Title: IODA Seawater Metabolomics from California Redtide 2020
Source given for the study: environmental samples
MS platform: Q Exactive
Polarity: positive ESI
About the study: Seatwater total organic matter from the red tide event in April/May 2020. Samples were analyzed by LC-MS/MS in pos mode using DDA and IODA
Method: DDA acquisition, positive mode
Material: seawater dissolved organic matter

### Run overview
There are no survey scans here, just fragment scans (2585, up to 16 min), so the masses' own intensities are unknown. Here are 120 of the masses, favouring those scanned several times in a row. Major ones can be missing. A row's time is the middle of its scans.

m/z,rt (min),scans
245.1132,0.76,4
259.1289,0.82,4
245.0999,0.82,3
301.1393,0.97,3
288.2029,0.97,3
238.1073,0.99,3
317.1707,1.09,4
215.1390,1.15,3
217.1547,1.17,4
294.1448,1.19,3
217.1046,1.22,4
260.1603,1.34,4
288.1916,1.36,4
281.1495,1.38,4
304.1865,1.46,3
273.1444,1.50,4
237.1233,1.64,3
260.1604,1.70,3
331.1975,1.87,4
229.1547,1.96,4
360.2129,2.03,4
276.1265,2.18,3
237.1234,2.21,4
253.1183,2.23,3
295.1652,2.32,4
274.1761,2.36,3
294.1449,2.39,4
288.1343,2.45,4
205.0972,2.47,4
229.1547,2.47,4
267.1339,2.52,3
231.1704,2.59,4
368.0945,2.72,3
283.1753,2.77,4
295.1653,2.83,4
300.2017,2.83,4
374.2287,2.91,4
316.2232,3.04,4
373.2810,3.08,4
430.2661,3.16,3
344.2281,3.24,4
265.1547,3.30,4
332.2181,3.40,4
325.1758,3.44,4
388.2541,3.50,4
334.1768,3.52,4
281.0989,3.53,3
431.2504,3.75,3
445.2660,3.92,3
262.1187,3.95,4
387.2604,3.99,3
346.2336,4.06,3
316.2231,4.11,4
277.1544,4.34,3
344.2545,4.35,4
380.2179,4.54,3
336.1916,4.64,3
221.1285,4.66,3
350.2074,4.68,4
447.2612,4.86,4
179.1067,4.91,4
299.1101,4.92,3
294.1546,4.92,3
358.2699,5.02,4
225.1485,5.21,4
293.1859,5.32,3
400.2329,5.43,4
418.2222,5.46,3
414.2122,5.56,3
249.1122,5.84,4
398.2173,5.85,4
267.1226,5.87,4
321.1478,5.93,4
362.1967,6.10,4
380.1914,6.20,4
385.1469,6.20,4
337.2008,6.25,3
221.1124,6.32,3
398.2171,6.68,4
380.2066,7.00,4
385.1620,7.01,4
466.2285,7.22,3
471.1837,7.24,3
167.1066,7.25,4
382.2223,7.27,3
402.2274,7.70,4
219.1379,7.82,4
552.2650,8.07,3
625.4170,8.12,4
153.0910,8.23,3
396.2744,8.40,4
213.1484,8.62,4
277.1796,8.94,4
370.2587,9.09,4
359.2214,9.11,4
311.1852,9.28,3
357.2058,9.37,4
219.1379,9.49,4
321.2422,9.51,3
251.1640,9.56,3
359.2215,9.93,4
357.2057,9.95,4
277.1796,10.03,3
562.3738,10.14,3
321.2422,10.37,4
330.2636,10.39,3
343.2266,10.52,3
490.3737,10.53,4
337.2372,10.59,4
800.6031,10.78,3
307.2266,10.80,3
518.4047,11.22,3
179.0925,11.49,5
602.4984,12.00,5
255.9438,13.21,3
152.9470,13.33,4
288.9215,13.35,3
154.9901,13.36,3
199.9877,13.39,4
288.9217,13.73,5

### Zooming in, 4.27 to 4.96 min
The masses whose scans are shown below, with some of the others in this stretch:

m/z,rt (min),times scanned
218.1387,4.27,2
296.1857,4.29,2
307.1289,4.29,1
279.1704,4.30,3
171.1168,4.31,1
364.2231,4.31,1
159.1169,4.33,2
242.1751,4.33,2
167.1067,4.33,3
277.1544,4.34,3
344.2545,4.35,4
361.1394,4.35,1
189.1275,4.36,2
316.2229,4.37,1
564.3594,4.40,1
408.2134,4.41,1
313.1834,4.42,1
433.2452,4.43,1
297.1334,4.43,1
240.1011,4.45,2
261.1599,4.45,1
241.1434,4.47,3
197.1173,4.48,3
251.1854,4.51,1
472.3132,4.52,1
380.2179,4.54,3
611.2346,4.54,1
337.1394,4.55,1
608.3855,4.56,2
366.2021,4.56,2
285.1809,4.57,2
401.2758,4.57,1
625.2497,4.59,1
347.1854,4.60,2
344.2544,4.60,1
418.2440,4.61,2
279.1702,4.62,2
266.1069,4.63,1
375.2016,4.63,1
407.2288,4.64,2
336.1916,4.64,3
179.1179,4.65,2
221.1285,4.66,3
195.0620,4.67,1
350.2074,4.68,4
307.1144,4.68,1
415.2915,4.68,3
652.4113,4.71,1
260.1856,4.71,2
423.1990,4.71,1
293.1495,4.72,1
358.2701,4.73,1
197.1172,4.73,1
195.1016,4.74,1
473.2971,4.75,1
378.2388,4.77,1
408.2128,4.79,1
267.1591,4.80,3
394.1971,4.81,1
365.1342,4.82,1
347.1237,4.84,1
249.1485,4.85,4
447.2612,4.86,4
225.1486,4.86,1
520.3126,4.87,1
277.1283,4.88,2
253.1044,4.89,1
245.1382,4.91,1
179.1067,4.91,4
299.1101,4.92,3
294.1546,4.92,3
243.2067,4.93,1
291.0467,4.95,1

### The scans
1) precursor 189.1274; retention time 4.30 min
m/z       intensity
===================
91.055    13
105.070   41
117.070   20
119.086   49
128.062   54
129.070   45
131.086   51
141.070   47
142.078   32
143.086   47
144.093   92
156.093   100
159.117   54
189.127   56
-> Ion formula C13H17O+; adduct and structure open.
Annotated peaks: 91.055 = C7H7+; 105.070 = C8H9+; 117.070 = C9H9+; 119.086 = C9H11+; 128.062 = C10H8+•; 129.070 = C10H9+; 141.070 = C11H9+; 142.078 = C11H10+•; 143.086 = C11H11+; 144.093 = C11H12+•; 156.093 = C12H12+•; 159.117 = C12H15+; 189.127 = precursor

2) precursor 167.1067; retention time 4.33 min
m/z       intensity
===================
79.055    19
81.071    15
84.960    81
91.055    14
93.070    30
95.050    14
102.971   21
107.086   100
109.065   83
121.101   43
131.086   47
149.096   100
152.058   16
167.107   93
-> Ion formula C10H15O2+; adduct and structure open.
Annotated peaks: 79.055 = C6H7+; 81.071 = C6H9+; 91.055 = C7H7+; 93.070 = C7H9+; 95.050 = C6H7O+; 107.086 = C8H11+; 109.065 = C7H9O+; 149.096 = C10H13O+; 167.107 = precursor

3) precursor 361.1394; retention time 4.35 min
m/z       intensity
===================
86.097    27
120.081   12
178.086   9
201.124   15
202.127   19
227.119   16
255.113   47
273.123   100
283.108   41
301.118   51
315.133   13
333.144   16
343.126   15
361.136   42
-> Ion C18H21N2O6+, likely [M+H]+ of C18H20N2O6; structure open.
Annotated peaks: 86.097 = C5H12N+; 120.081 = C8H10N+; 178.086 = C10H12NO2+; 227.119 = C14H15N2O+; 255.113 = C15H15N2O2+; 273.123 = C15H17N2O3+; 283.108 = C16H15N2O3+; 301.118 = C16H17N2O4+; 333.144 = C17H21N2O5+; 361.136 = precursor
Possible structures for C18H20N2O6 [M+H]+ (probability): 0.09 CC1=C(CCC(=O)O)C(=Cc2[nH]c(C=O)c(C)c2CCC(=O)O)NC1=O (in silico); 0.03 Cc1c(-c2[nH]c(C=O)c(CCC(=O)O)c2C)[nH]c(C=O)c1CCC(=O)O (in silico); 0.03 Cc1c(C=O)[nH]c(-c2[nH]c(C=O)c(C)c2CCC(=O)O)c1CCC(=O)O (in silico); 0.85 not listed

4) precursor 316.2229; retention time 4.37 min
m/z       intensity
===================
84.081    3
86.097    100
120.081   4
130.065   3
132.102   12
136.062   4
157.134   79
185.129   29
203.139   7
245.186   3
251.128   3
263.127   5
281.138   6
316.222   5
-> Ion C15H30N3O4+, likely [M+H]+ of C15H29N3O4; structure open.
Annotated peaks: 86.097 = C5H12N+; 132.102 = C6H14NO2+; 157.134 = C8H17N2O+; 185.129 = C9H17N2O2+; 203.139 = C9H19N2O3+; 316.222 = precursor
Possible structures for C15H29N3O4 [M+H]+ (probability): 0.13 Leu-Ala-Leu, CC(C)CC(N)C(=O)NC(C)C(=O)NC(CC(C)C)C(=O)O; 0.87 not listed

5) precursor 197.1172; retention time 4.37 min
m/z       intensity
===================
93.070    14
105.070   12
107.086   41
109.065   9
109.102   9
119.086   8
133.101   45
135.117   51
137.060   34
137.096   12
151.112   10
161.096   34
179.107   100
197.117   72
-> Loliolide, C11H16O3, [M+H]+, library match (level 2). SMILES CC1(C)CC(O)CC2(C)OC(=O)C=C12 Isomers are not excluded.
Annotated peaks: 93.070 = C7H9+; 105.070 = C8H9+; 107.086 = C8H11+; 109.065 = C7H9O+; 109.102 = C8H13+; 119.086 = C9H11+; 135.117 = C10H15+; 137.060 = C8H9O2+; 137.096 = C9H13O+; 151.112 = C10H15O+; 161.096 = C11H13O+; 179.107 = C11H15O2+; 197.117 = precursor

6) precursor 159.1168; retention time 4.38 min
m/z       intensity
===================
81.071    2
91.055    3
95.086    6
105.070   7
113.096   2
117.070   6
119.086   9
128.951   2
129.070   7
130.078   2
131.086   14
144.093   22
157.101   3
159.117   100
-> Ion formula C12H15+; adduct and structure open.
Annotated peaks: 81.071 = C6H9+; 91.055 = C7H7+; 95.086 = C7H11+; 105.070 = C8H9+; 117.070 = C9H9+; 119.086 = C9H11+; 129.070 = C10H9+; 144.093 = C11H12+•; 159.117 = precursor

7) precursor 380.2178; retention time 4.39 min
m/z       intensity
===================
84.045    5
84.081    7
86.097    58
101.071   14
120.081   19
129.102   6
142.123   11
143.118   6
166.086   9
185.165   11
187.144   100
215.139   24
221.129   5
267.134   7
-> Ion C19H30N3O5+, likely [M+H]+ of C19H29N3O5; structure open. Class: Polypeptides.
Annotated peaks: 84.045 = C4H6NO+; 84.081 = C5H10N+; 86.097 = C5H12N+; 101.071 = C4H9N2O+; 120.081 = C8H10N+; 129.102 = C6H13N2O+; 142.123 = C8H16NO+; 143.118 = C7H15N2O+; 166.086 = C9H12NO2+; 185.165 = C10H21N2O+; 187.144 = C9H19N2O2+; 215.139 = C10H19N2O3+; 221.129 = C12H17N2O2+; 267.134 = C13H19N2O4+

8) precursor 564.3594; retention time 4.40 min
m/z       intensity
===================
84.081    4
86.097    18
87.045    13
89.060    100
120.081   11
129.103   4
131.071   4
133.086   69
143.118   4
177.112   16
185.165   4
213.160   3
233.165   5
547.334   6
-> Ion formula C24H54NO13+; adduct and structure open. Class: Organooxygen compounds.
Annotated peaks: 87.045 = C4H7O2+; 89.060 = C4H9O2+; 177.112 = C8H17O4+; 547.334 = C24H51O13+

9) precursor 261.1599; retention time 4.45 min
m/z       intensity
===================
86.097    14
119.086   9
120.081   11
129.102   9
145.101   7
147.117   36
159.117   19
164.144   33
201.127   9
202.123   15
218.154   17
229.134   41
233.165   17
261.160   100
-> Ion formula C15H21N2O2+; adduct and structure open.
Annotated peaks: 86.097 = C5H12N+; 119.086 = C9H11+; 120.081 = C8H10N+; 129.102 = C6H13N2O+; 147.117 = C11H15+; 159.117 = C12H15+; 164.144 = C11H18N+; 201.127 = C14H17O+; 202.123 = C13H16NO+; 218.154 = C14H20NO+; 229.134 = C14H17N2O+; 233.165 = C14H21N2O+; 261.160 = precursor

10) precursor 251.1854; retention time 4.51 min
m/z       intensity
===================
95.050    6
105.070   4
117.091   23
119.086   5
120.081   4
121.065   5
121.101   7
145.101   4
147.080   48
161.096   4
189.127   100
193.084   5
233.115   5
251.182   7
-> Ion C12H27O5+, likely [M+H]+ of C12H26O5; structure open. Much of the strong signal is not assigned to this ion.

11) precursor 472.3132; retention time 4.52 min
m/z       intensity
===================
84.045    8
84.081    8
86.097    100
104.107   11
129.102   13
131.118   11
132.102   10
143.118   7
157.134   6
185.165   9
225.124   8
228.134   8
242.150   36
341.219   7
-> Ion C22H42N5O6+, likely [M+H]+ of C22H41N5O6; structure open.
Annotated peaks: 84.045 = C4H6NO+; 84.081 = C5H10N+; 86.097 = C5H12N+; 104.107 = C5H14NO+; 129.102 = C6H13N2O+; 131.118 = C6H15N2O+; 132.102 = C6H14NO2+; 143.118 = C7H15N2O+; 157.134 = C8H17N2O+; 185.165 = C10H21N2O+; 225.124 = C11H17N2O3+; 228.134 = C10H18N3O3+; 242.150 = C11H20N3O3+; 341.219 = C16H29N4O4+

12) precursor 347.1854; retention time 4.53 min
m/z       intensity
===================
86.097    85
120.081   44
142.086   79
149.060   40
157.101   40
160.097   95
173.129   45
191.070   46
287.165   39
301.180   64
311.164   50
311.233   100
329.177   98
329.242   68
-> Mass differences fit CH2O2 to 301.180, C2H4O2 to 287.165. Fragments with one fitting formula: 160.097 C7H14NO3+, 157.101 C12H13+, 142.086 C7H12NO2+, 120.081 C8H10N+, 86.097 C5H12N+. Possible markers: 120.081 (phenylalanine immonium), 86.097 (leucine or isoleucine immonium).

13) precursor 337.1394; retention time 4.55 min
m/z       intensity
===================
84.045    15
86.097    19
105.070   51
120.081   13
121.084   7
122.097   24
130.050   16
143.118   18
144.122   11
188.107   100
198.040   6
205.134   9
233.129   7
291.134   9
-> Ion C16H21N2O6+, likely [M+H]+ of C16H20N2O6; structure open. Class: Carboxylic acids and derivatives.
Annotated peaks: 84.045 = C4H6NO+; 86.097 = C5H12N+; 105.070 = C8H9+; 120.081 = C8H10N+; 122.097 = C8H12N+; 130.050 = C5H8NO3+; 143.118 = C7H15N2O+; 188.107 = C12H14NO+; 198.040 = C8H8NO5+; 205.134 = C12H17N2O+; 233.129 = C13H17N2O2+; 291.134 = C15H19N2O4+
Possible structures for C16H20N2O6 [M+H]+ (probability): 0.12 O=C(O)CC(=O)NC(CCC(=O)NCCc1ccccc1)C(=O)O (in silico); 0.88 not listed

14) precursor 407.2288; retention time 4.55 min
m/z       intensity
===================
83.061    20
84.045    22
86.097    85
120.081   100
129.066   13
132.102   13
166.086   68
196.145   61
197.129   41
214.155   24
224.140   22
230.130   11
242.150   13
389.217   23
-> Ion C20H31N4O5+, likely [M+H]+ of C20H30N4O5; structure open. Class: Polypeptides.
Annotated peaks: 83.061 = C4H7N2+; 84.045 = C4H6NO+; 86.097 = C5H12N+; 120.081 = C8H10N+; 129.066 = C5H9N2O2+; 132.102 = C6H14NO2+; 166.086 = C9H12NO2+; 196.145 = C10H18N3O+; 197.129 = C10H17N2O2+; 214.155 = C10H20N3O2+; 224.140 = C11H18N3O2+; 230.130 = C13H16N3O+; 242.150 = C11H20N3O3+
Possible structures for C20H30N4O5 [M+H]+ (probability): 0.43 Gln-Leu-Phe, CC(C)CC(NC(=O)C(N)CCC(N)=O)C(=O)NC(Cc1ccccc1)C(=O)O; 0.12 Gln-Ile-Phe, CCC(C)C(NC(=O)C(N)CCC(N)=O)C(=O)NC(Cc1ccccc1)C(=O)O; 0.45 not listed

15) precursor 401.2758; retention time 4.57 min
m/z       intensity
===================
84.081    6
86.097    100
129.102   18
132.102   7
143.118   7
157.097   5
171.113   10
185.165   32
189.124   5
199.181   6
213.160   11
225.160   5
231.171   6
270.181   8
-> Ion C19H37N4O5+, likely [M+H]+ of C19H36N4O5; structure open.
Annotated peaks: 84.081 = C5H10N+; 86.097 = C5H12N+; 129.102 = C6H13N2O+; 132.102 = C6H14NO2+; 143.118 = C7H15N2O+; 157.097 = C7H13N2O2+; 171.113 = C8H15N2O2+; 185.165 = C10H21N2O+; 189.124 = C8H17N2O3+; 199.181 = C11H23N2O+; 213.160 = C11H21N2O2+; 225.160 = C12H21N2O2+; 231.171 = C11H23N2O3+; 270.181 = C13H24N3O3+

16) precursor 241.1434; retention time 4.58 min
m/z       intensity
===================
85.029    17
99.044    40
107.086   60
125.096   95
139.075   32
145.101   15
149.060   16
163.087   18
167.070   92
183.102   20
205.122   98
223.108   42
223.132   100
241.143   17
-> Ion C13H21O4+, likely [M+H]+ of C13H20O4; structure open.
Annotated peaks: 85.029 = C4H5O2+; 99.044 = C5H7O2+; 107.086 = C8H11+; 125.096 = C8H13O+; 139.075 = C8H11O2+; 167.070 = C9H11O3+; 183.102 = C10H15O3+; 205.122 = C13H17O2+; 223.132 = C13H19O3+; 241.143 = precursor

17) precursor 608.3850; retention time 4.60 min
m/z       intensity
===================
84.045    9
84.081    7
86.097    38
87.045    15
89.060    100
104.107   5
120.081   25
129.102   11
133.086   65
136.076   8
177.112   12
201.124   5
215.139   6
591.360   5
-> Ion formula C26H58NO14+; adduct and structure open.
Annotated peaks: 87.045 = C4H7O2+; 89.060 = C4H9O2+; 177.112 = C8H17O4+; 591.360 = C26H55O14+

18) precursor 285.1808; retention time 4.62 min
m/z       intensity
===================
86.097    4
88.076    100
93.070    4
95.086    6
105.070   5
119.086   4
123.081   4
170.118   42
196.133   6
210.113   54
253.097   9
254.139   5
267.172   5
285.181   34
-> Best ion formula, uncertain: C14H25N2O4+.
Annotated peaks: 86.097 = C5H12N+; 88.076 = C4H10NO+; 93.070 = C7H9+; 95.086 = C7H11+; 105.070 = C8H9+; 119.086 = C9H11+; 123.081 = C8H11O+; 170.118 = C9H16NO2+; 196.133 = C11H18NO2+; 210.113 = C11H16NO3+; 254.139 = C13H20NO4+; 285.181 = precursor

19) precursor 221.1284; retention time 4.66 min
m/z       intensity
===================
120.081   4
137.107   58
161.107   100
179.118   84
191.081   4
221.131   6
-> Ion formula C12H17N2O2+; adduct and structure open.
Annotated peaks: 137.107 = C8H13N2+; 161.107 = C10H13N2+; 179.118 = C10H15N2O+; 221.131 = precursor

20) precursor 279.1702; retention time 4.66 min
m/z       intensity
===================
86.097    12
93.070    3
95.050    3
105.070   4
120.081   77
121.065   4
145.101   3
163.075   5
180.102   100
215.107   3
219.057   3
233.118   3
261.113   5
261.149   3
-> Ion C15H23N2O3+, likely [M+H]+ of C15H22N2O3; structure open.
Annotated peaks: 86.097 = C5H12N+; 105.070 = C8H9+; 120.081 = C8H10N+; 163.075 = C10H11O2+; 180.102 = C10H14NO2+

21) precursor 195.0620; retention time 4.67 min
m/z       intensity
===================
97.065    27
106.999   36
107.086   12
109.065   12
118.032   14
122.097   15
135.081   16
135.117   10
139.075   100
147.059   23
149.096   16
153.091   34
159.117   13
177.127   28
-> Ion C6H15N2OS2+, likely [M+H]+ of C6H14N2OS2; structure open. Much of the strong signal is not assigned to this ion.

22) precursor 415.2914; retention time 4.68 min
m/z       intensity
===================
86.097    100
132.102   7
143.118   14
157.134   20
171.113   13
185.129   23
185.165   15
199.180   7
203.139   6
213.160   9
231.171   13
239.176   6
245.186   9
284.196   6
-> Ion C20H39N4O5+, likely [M+H]+ of C20H38N4O5; structure open.
Annotated peaks: 86.097 = C5H12N+; 132.102 = C6H14NO2+; 143.118 = C7H15N2O+; 157.134 = C8H17N2O+; 171.113 = C8H15N2O2+; 185.129 = C9H17N2O2+; 185.165 = C10H21N2O+; 199.180 = C11H23N2O+; 203.139 = C9H19N2O3+; 213.160 = C11H21N2O2+; 231.171 = C11H23N2O3+; 239.176 = C13H23N2O2+; 245.186 = C12H25N2O3+; 284.196 = C14H26N3O3+

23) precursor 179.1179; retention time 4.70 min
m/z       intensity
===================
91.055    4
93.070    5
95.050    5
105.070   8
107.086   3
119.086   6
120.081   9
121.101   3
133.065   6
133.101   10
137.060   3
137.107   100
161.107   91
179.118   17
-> Ion formula C10H15N2O+; adduct and structure open.
Annotated peaks: 91.055 = C7H7+; 93.070 = C7H9+; 95.050 = C6H7O+; 105.070 = C8H9+; 119.086 = C9H11+; 120.081 = C8H10N+; 133.065 = C9H9O+; 137.107 = C8H13N2+; 161.107 = C10H13N2+; 179.118 = precursor

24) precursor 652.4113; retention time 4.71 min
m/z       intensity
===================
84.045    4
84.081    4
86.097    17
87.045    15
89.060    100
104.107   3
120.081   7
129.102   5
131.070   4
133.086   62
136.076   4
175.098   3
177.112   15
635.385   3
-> [M+NH4]+ of C28H58O15, probably HO-PEG14-OH, OCCOCCOCCOCCOCCOCCOCCOCCOCCOCCOCCOCCOCCOCCO.
Annotated peaks: 87.045 = C4H7O2+; 89.060 = C4H9O2+; 131.070 = C6H11O3+; 177.112 = C8H17O4+
Possible structures for C28H58O15 [M+NH4]+ (probability): 0.83 HO-PEG14-OH, OCCOCCOCCOCCOCCOCCOCCOCCOCCOCCOCCOCCOCCOCCO; 0.17 not listed

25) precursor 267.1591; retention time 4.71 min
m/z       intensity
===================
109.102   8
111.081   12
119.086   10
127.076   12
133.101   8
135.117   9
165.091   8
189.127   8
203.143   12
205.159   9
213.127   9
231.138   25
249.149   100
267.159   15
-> Ion formula C15H23O4+; adduct and structure open.
Annotated peaks: 109.102 = C8H13+; 111.081 = C7H11O+; 119.086 = C9H11+; 127.076 = C7H11O2+; 135.117 = C10H15+; 165.091 = C10H13O2+; 189.127 = C13H17O+; 203.143 = C14H19O+; 205.159 = C14H21O+; 213.127 = C15H17O+; 231.138 = C15H19O2+; 249.149 = C15H21O3+; 267.159 = precursor

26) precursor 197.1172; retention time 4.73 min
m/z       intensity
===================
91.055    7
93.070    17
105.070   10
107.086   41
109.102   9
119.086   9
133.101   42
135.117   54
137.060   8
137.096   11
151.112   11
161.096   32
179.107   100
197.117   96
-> [M+H]+, C11H16O3, C1C(O)CC2(C)OC(=O)C=C2C1(C)C, Loliolide [level 2].
Annotated peaks: 91.055 = C7H7+; 93.070 = C7H9+; 105.070 = C8H9+; 107.086 = C8H11+; 109.102 = C8H13+; 119.086 = C9H11+; 135.117 = C10H15+; 137.060 = C8H9O2+; 137.096 = C9H13O+; 151.112 = C10H15O+; 161.096 = C11H13O+; 179.107 = C11H15O2+; 197.117 = precursor

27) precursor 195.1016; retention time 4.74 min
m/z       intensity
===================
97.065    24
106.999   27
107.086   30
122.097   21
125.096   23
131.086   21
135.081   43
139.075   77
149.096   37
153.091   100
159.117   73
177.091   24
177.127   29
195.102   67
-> Ion C11H15O3+, likely [M+H]+ of C11H14O3; structure open.
Annotated peaks: 97.065 = C6H9O+; 107.086 = C8H11+; 125.096 = C8H13O+; 135.081 = C9H11O+; 139.075 = C8H11O2+; 149.096 = C10H13O+; 153.091 = C9H13O2+; 177.091 = C11H13O2+; 195.102 = precursor

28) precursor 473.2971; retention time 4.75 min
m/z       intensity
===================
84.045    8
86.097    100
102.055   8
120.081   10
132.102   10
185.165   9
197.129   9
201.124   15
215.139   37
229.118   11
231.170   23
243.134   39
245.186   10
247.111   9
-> Ion C22H41N4O7+, likely [M+H]+ of C22H40N4O7; structure open.
Annotated peaks: 84.045 = C4H6NO+; 86.097 = C5H12N+; 102.055 = C4H8NO2+; 120.081 = C8H10N+; 132.102 = C6H14NO2+; 185.165 = C10H21N2O+; 197.129 = C10H17N2O2+; 201.124 = C9H17N2O3+; 215.139 = C10H19N2O3+; 229.118 = C10H17N2O4+; 231.170 = C11H23N2O3+; 243.134 = C11H19N2O4+; 245.186 = C12H25N2O3+

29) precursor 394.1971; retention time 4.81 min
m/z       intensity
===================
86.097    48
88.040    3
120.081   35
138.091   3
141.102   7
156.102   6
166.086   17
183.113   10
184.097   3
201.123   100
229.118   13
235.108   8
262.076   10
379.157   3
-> [M+H]+ of C19H27N3O6; a weak lead is Asp-Ile-Phe, CCC(C)C(NC(=O)C(N)CC(=O)O)C(=O)NC(Cc1ccccc1)C(=O)O or something close to it.
Annotated peaks: 86.097 = C5H12N+; 120.081 = C8H10N+; 141.102 = C7H13N2O+; 156.102 = C8H14NO2+; 166.086 = C9H12NO2+; 183.113 = C9H15N2O2+; 201.123 = C9H17N2O3+; 229.118 = C10H17N2O4+; 235.108 = C12H15N2O3+

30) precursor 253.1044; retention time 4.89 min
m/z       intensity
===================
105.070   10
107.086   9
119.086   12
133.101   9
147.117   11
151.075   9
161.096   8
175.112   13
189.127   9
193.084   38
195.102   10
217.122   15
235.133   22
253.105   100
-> Ion C11H18NaO5+, likely [M+Na]+ of C11H18O5; structure open.
Annotated peaks: 105.070 = C8H9+; 107.086 = C8H11+; 119.086 = C9H11+; 151.075 = C9H11O2+; 161.096 = C11H13O+; 193.084 = C9H14NaO3+; 195.102 = C11H15O3+; 253.105 = precursor

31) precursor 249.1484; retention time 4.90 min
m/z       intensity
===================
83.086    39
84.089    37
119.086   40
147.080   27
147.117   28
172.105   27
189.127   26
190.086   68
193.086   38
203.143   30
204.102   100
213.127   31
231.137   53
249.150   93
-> Ion formula C15H21O3+; adduct and structure open.
Annotated peaks: 83.086 = C6H11+; 119.086 = C9H11+; 147.080 = C10H11O+; 147.117 = C11H15+; 189.127 = C13H17O+; 193.086 = C11H13O3+; 203.143 = C14H19O+; 213.127 = C15H17O+; 249.150 = precursor

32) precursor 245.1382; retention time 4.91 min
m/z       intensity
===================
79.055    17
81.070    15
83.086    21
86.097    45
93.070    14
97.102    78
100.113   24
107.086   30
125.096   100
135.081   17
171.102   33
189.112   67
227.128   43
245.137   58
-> Mass differences fit H2O to 227.128, C6H10O5 to 83.086. Fragments with one fitting formula: 171.102 C9H15O3+, 125.096 C8H13O+, 107.086 C8H11+, 100.113 C6H14N+, 97.102 C7H13+, 93.070 C7H9+, 86.097 C5H12N+, 83.086 C6H11+, 81.070 C6H9+. Possible markers: 86.097 (leucine or isoleucine immonium).

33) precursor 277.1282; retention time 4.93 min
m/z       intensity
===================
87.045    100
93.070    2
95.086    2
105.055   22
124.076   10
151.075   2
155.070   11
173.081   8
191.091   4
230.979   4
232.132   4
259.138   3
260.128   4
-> [M+H]+ of C12H20O7; best candidate, uncertain: 3R-[3R-(3R-Hydroxybutyryloxy)-butyryloxy)buteric acid, CC(O)CC(=O)OC(C)CC(=O)OC(C)CC(=O)O.
Annotated peaks: 87.045 = C4H7O2+; 105.055 = C4H9O3+; 155.070 = C8H11O3+; 173.081 = C8H13O4+; 191.091 = C8H15O5+
Possible structures for C12H20O7 [M+H]+ (probability): 0.51 3R-[3R-(3R-Hydroxybutyryloxy)-butyryloxy)buteric acid, CC(O)CC(=O)OC(C)CC(=O)OC(C)CC(=O)O; 0.49 not listed

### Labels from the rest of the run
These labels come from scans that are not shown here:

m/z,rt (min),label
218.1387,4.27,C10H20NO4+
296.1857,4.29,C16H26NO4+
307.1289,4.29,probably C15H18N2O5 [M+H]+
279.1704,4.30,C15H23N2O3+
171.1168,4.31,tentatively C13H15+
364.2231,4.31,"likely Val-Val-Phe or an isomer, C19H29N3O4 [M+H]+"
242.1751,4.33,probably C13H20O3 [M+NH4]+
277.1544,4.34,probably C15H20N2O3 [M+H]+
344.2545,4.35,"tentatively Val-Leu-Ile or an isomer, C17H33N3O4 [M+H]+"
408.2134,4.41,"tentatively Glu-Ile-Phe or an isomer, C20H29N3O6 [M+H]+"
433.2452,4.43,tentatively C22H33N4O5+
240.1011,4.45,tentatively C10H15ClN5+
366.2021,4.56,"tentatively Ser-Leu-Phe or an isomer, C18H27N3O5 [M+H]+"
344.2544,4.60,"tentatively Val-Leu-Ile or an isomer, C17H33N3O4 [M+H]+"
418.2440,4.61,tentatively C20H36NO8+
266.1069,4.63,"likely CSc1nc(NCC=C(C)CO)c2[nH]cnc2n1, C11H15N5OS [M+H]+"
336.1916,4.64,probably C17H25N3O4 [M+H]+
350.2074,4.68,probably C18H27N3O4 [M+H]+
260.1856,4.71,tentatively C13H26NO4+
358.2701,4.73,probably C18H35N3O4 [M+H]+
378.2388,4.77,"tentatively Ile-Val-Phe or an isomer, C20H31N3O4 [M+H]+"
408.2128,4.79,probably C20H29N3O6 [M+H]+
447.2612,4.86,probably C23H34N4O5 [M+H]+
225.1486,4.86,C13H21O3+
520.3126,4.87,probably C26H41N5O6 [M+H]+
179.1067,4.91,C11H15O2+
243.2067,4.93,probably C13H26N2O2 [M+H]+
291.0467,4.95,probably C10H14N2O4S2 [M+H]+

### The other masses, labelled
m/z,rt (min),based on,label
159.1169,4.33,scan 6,C12H15+
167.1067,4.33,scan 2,C10H15O2+
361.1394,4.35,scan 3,probably C18H20N2O6 [M+H]+
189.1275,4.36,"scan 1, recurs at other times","C13H17O+ (perhaps background, or a peak's tail)"
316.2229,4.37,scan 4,probably C15H29N3O4 [M+H]+
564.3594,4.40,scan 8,C24H54NO13+
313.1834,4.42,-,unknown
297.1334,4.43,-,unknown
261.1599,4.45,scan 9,C15H21N2O2+
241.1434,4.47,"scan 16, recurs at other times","probably C13H20O4 [M+H]+ (perhaps background, or a peak's tail)"
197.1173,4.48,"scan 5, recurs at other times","putatively Loliolide, C11H16O3 [M+H]+ (perhaps background, or a peak's tail)"
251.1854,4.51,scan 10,probably C12H26O5 [M+H]+ (the spectrum may be mixed)
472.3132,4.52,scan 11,probably C22H41N5O6 [M+H]+
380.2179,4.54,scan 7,probably C19H29N3O5 [M+H]+
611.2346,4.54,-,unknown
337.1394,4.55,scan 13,probably C16H20N2O6 [M+H]+
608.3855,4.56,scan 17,C26H58NO14+
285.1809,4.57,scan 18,tentatively C14H25N2O4+
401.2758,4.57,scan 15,probably C19H36N4O5 [M+H]+
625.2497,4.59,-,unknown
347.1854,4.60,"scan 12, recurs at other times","unknown (perhaps background, or a peak's tail)"
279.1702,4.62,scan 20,probably C15H22N2O3 [M+H]+
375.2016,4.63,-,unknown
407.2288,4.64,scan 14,probably C20H30N4O5 [M+H]+
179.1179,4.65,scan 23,C10H15N2O+
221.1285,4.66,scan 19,C12H17N2O2+
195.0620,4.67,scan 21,probably C6H14N2OS2 [M+H]+ (the spectrum may be mixed)
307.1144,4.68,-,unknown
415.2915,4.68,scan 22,probably C20H38N4O5 [M+H]+
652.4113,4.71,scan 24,"likely HO-PEG14-OH, C28H58O15 [M+NH4]+, usually a lab contaminant"
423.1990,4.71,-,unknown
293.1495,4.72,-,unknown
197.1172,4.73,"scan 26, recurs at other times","putatively Loliolide, C11H16O3 [M+H]+ (perhaps background, or a peak's tail)"
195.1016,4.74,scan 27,probably C11H14O3 [M+H]+
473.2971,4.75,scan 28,probably C22H40N4O7 [M+H]+
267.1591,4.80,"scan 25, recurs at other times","C15H23O4+ (perhaps background, or a peak's tail)"
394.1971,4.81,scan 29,"tentatively Asp-Ile-Phe or an isomer, C19H27N3O6 [M+H]+"
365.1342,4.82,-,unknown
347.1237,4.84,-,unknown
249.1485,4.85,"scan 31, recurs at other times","C15H21O3+ (perhaps background, or a peak's tail)"
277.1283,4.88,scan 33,"tentatively 3R-[3R-(3R-Hydroxybutyryloxy)-butyryloxy)buteric acid, C12H20O7 [M+H]+"
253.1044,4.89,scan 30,probably C11H18O5 [M+Na]+
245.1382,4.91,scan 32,unknown
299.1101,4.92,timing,probably [M+Na]+ of the molecule that gives 277.1283 (C12H20O7)
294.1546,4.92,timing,probably [M+NH4]+ of the molecule that gives 277.1283 (C12H20O7)

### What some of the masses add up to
- At 4.88 min, 3 masses probably come from one molecule, tentatively 3R-[3R-(3R-Hydroxybutyryloxy)-butyryloxy)buteric acid (C12H20O7): 277.1283 [M+H]+, 299.1101 [M+Na]+ and 294.1546 [M+NH4]+.